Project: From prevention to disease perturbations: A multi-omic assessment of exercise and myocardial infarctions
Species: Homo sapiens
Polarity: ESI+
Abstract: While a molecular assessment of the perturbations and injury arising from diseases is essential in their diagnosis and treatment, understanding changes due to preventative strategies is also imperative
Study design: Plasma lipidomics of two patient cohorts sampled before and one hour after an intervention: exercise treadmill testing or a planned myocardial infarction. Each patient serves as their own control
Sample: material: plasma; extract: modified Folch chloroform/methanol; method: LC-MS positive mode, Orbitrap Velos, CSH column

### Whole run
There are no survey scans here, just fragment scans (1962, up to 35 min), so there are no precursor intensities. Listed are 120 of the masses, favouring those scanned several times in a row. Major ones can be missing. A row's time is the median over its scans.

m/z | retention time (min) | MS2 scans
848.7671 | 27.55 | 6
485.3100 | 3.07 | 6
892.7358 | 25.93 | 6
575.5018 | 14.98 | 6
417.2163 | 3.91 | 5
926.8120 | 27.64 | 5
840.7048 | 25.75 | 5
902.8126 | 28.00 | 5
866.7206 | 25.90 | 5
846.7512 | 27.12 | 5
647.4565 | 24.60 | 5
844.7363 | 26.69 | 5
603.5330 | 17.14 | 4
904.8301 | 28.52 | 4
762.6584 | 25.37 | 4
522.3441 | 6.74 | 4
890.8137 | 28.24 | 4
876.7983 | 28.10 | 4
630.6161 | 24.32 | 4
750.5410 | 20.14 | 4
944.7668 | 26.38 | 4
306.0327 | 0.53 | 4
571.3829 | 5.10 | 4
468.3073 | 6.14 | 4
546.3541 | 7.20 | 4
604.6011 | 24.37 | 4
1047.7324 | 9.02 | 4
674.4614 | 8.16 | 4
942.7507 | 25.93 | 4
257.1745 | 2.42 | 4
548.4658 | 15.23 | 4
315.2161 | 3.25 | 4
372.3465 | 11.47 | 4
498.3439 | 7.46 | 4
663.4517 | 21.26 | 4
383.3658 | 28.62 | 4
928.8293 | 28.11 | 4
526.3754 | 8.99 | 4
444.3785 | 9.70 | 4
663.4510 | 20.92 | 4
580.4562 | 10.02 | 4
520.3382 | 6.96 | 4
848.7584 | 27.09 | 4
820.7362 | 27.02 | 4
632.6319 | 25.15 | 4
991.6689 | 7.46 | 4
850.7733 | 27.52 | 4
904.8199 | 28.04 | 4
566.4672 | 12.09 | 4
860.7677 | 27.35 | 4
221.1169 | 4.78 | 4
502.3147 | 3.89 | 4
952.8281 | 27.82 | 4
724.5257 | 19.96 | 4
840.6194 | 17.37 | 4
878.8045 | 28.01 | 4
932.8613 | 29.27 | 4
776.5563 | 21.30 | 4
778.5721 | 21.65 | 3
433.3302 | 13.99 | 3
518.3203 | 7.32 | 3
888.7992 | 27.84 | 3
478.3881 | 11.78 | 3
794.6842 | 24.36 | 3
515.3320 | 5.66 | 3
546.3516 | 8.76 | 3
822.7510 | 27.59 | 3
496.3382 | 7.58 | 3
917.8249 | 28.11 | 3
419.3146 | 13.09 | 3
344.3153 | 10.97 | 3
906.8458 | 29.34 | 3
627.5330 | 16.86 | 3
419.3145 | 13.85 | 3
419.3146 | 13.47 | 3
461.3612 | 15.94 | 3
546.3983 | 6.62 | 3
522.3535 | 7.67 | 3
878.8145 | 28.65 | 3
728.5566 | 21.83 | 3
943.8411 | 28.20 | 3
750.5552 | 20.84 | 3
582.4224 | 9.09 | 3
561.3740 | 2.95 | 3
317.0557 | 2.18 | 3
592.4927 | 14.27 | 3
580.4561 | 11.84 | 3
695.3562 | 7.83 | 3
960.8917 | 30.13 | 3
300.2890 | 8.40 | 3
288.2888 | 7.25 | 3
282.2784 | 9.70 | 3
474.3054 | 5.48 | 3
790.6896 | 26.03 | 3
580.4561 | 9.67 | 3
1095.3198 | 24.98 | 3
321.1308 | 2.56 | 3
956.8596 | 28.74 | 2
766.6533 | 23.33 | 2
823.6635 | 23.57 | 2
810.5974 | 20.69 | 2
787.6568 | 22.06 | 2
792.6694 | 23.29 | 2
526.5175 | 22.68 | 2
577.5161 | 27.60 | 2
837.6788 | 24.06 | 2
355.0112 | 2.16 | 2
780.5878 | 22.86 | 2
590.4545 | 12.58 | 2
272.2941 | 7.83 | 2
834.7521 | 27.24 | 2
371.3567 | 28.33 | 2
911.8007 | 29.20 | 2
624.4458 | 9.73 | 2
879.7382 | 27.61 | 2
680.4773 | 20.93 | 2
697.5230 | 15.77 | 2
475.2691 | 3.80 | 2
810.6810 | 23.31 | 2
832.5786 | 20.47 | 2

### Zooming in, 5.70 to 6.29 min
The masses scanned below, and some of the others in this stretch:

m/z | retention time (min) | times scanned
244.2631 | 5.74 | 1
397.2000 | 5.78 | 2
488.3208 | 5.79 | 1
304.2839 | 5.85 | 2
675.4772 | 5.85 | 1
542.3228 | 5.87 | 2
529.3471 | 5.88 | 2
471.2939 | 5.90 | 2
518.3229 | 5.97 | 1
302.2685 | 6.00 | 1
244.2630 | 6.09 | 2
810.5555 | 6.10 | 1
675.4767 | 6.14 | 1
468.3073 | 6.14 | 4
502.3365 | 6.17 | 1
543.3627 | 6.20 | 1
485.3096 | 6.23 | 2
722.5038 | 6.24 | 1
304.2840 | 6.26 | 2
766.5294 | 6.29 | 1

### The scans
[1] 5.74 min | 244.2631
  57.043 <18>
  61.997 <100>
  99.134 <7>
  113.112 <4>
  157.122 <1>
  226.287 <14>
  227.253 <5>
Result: Tentative composition C15H34NO+. Some main peaks are unassigned, so the spectrum may be mixed.

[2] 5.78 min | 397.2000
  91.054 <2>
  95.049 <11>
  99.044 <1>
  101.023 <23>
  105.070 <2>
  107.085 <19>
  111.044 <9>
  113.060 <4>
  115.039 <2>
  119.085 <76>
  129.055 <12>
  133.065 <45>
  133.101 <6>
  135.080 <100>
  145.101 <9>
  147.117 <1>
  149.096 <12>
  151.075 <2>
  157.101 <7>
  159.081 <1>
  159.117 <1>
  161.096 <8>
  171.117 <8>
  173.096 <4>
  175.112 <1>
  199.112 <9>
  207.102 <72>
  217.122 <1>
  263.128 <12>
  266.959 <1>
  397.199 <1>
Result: Tentative composition C24H29O5+. Confidence 0.58.
Peaks:
  m/z 397.199 C24H29O5+ (precursor)
  m/z 263.128 C15H19O4+
  m/z 207.102 C12H15O3+
  m/z 199.112 C14H15O+
  m/z 171.117 C13H15+
  m/z 161.096 C11H13O+
  m/z 157.101 C12H13+
  m/z 149.096 C10H13O+
  m/z 145.101 C11H13+
  m/z 135.080 C9H11O+
  m/z 133.101 C10H13+
  m/z 133.065 C9H9O+
  m/z 129.055 C6H9O3+
  m/z 119.085 C9H11+
  m/z 113.060 C6H9O2+
  m/z 111.044 C6H7O2+
  m/z 107.085 C8H11+
  m/z 101.023 C4H5O3+
  m/z 95.049 C6H7O+

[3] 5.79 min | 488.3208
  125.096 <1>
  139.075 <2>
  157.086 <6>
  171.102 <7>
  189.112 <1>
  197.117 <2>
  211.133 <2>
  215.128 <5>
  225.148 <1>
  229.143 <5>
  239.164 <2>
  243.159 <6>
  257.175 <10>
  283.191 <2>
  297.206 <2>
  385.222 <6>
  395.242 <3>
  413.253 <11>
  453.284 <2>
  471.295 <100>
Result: Formula only (level 4): C25H42O8, [M+NH4]+.
Peaks:
  m/z 471.295 C25H43O8+
  m/z 413.253 C22H37O7+
  m/z 385.222 C20H33O7+
  m/z 257.175 C14H25O4+
  m/z 243.159 C13H23O4+
  m/z 229.143 C12H21O4+
  m/z 215.128 C11H19O4+
  m/z 171.102 C9H15O3+
  m/z 157.086 C8H13O3+

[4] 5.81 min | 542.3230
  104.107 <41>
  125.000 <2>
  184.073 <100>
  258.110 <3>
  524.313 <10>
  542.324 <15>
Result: lysophosphatidylcholine; LPC 20:5; C28H48NO7P; [M+H]+.
Peaks:
  m/z 542.324 C28H49NO7P+ (precursor)
  m/z 524.313 C28H47NO6P+
  m/z 184.073 C5H15NO4P+
  m/z 104.107 C5H14NO+

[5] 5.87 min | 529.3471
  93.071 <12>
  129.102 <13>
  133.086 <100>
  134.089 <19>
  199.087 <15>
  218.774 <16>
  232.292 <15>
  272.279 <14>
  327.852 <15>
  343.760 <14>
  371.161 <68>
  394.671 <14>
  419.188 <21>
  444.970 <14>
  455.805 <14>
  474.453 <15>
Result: Fragments with one fitting formula: 133.086 C6H13O3+, 129.102 C6H13N2O+.

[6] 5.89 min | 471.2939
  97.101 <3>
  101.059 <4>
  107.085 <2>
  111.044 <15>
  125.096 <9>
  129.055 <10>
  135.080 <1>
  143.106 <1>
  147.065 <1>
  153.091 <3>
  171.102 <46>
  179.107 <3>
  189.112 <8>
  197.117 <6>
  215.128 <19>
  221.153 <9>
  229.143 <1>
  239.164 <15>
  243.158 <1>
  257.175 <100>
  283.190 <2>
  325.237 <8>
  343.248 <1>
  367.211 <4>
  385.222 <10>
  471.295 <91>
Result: Tentative composition C25H43O8+. Confidence 0.54.
Peaks:
  m/z 471.295 C25H43O8+ (precursor)
  m/z 385.222 C20H33O7+
  m/z 325.237 C19H33O4+
  m/z 257.175 C14H25O4+
  m/z 239.164 C14H23O3+
  m/z 221.153 C14H21O2+
  m/z 215.128 C11H19O4+
  m/z 197.117 C11H17O3+
  m/z 189.112 C9H17O4+
  m/z 171.102 C9H15O3+
  m/z 129.055 C6H9O3+
  m/z 125.096 C8H13O+
  m/z 111.044 C6H7O2+
  m/z 101.059 C5H9O2+

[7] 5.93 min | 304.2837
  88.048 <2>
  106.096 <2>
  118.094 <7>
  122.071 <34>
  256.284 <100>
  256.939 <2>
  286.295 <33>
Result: Tentative composition C17H38NO3+. This scan alone may not settle the call.

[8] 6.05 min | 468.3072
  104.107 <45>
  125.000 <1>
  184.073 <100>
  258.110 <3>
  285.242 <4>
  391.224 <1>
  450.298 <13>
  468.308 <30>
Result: Lipid: LPC 14:0 (C22H46NO7P, [M+H]+). Branching and the place of the chain on the backbone are not determined.
Peaks:
  m/z 468.308 C22H47NO7P+ (precursor)
  m/z 450.298 C22H45NO6P+
  m/z 285.242 C17H33O3+
  m/z 184.073 C5H15NO4P+
  m/z 104.107 C5H14NO+

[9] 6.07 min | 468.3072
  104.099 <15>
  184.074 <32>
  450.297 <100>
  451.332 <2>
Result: The ion is C22H47NO7P+. Confidence 0.92.
Peaks:
  m/z 450.297 C22H45NO6P+
  m/z 184.074 C5H15NO4P+

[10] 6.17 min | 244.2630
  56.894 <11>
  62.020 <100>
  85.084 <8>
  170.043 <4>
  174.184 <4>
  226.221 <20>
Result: Tentative composition C15H34NO+. Some main peaks are unassigned, so the spectrum may be mixed.

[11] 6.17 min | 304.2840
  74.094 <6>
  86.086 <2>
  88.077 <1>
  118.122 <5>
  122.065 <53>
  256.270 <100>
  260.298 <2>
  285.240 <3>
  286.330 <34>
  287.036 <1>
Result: Tentative composition C17H38NO3+. This scan alone may not settle the call. Some main peaks are unassigned, so the spectrum may be mixed.

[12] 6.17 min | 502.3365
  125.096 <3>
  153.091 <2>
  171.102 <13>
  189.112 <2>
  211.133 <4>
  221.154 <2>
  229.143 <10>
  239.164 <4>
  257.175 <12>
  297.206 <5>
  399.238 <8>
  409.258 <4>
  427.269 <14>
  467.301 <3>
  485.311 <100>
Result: Likely formula C26H44O8 ([M+NH4]+, ion C26H48NO8+). Confidence 0.95.
Peaks:
  m/z 485.311 C26H45O8+
  m/z 427.269 C23H39O7+
  m/z 399.238 C21H35O7+
  m/z 297.206 C17H29O4+
  m/z 257.175 C14H25O4+
  m/z 239.164 C14H23O3+
  m/z 229.143 C12H21O4+
  m/z 171.102 C9H15O3+

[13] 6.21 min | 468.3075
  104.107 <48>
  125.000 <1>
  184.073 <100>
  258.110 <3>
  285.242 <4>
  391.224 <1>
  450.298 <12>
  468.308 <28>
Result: lysophosphatidylcholine; LPC 14:0; C22H46NO7P; [M+H]+. Branching and the place of the chain on the backbone are not determined.
Peaks:
  m/z 468.308 C22H47NO7P+ (precursor)
  m/z 450.298 C22H45NO6P+
  m/z 285.242 C17H33O3+
  m/z 184.073 C5H15NO4P+
  m/z 104.107 C5H14NO+

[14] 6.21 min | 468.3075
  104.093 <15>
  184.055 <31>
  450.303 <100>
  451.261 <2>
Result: Tentative composition C22H47NO7P+.

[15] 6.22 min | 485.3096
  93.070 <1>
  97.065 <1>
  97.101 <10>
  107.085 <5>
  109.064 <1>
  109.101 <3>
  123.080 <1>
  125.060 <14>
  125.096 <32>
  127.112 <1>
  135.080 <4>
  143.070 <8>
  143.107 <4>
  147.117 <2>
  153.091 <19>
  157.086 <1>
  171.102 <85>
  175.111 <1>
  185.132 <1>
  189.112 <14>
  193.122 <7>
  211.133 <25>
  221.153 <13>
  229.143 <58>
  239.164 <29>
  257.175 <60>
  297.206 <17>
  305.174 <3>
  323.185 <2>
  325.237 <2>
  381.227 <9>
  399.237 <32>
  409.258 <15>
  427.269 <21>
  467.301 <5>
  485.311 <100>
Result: Comes out with scan 12, and together they fit one molecule, C26H44O8, as [M+NH4]+ there and [M+H]+ here. So this ion is probably C26H45O8+.
Peaks:
  m/z 485.311 C26H45O8+ (precursor)
  m/z 467.301 C26H43O7+
  m/z 427.269 C23H39O7+
  m/z 409.258 C23H37O6+
  m/z 399.237 C21H35O7+
  m/z 381.227 C21H33O6+
  m/z 297.206 C17H29O4+
  m/z 257.175 C14H25O4+
  m/z 239.164 C14H23O3+
  m/z 229.143 C12H21O4+
  m/z 221.153 C14H21O2+
  m/z 211.133 C12H19O3+
  m/z 193.122 C12H17O2+
  m/z 189.112 C9H17O4+
  m/z 171.102 C9H15O3+
  m/z 153.091 C9H13O2+
  m/z 143.107 C8H15O2+
  m/z 143.070 C7H11O3+
  m/z 135.080 C9H11O+
  m/z 125.096 C8H13O+
  m/z 125.060 C7H9O2+
  m/z 107.085 C8H11+
  m/z 97.101 C7H13+

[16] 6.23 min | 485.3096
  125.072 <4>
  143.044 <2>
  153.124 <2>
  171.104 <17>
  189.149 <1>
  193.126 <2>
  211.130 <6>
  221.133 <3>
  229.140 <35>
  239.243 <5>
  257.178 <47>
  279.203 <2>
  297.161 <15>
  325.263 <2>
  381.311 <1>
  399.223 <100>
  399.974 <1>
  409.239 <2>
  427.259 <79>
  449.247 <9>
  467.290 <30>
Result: Appears at about the same time as scan 12, and the two masses fit one molecule, C26H44O8, as [M+NH4]+ there and [M+H]+ here. That would make the ion C26H45O8+.

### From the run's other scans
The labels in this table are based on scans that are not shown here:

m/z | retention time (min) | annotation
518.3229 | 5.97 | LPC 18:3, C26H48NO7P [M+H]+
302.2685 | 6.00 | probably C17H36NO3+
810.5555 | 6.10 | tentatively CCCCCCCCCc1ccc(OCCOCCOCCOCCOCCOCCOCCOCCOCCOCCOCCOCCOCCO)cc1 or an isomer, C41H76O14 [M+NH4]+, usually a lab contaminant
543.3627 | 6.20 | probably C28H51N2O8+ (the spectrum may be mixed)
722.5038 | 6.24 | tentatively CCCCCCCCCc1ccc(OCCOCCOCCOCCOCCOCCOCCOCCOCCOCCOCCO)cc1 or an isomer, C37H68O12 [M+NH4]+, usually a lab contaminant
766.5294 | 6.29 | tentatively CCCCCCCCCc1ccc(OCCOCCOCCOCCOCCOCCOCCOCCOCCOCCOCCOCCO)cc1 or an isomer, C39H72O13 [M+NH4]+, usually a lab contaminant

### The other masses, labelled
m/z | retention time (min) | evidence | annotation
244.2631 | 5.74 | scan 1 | tentatively C15H34NO+ (the spectrum may be mixed)
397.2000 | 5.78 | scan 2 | tentatively C24H29O5+
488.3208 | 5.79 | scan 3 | probably C25H42O8 [M+NH4]+
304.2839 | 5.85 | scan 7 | tentatively C17H38NO3+
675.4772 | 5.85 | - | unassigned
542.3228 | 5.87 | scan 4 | LPC 20:5, C28H48NO7P [M+H]+
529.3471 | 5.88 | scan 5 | unassigned
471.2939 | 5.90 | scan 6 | tentatively C25H43O8+
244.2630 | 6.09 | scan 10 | tentatively C15H34NO+ (the spectrum may be mixed)
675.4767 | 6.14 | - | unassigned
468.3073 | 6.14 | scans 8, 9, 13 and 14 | LPC 14:0, C22H46NO7P [M+H]+
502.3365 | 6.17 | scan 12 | probably C26H44O8 [M+NH4]+
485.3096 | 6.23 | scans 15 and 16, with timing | probably [M+H]+ of the molecule that gives 502.3365 (C26H44O8)
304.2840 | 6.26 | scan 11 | tentatively C17H38NO3+ (the spectrum may be mixed)

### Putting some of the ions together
- At 6.17 min, 2 masses probably come from one molecule, C26H44O8: 502.3365 [M+NH4]+ and 485.3096 [M+H]+.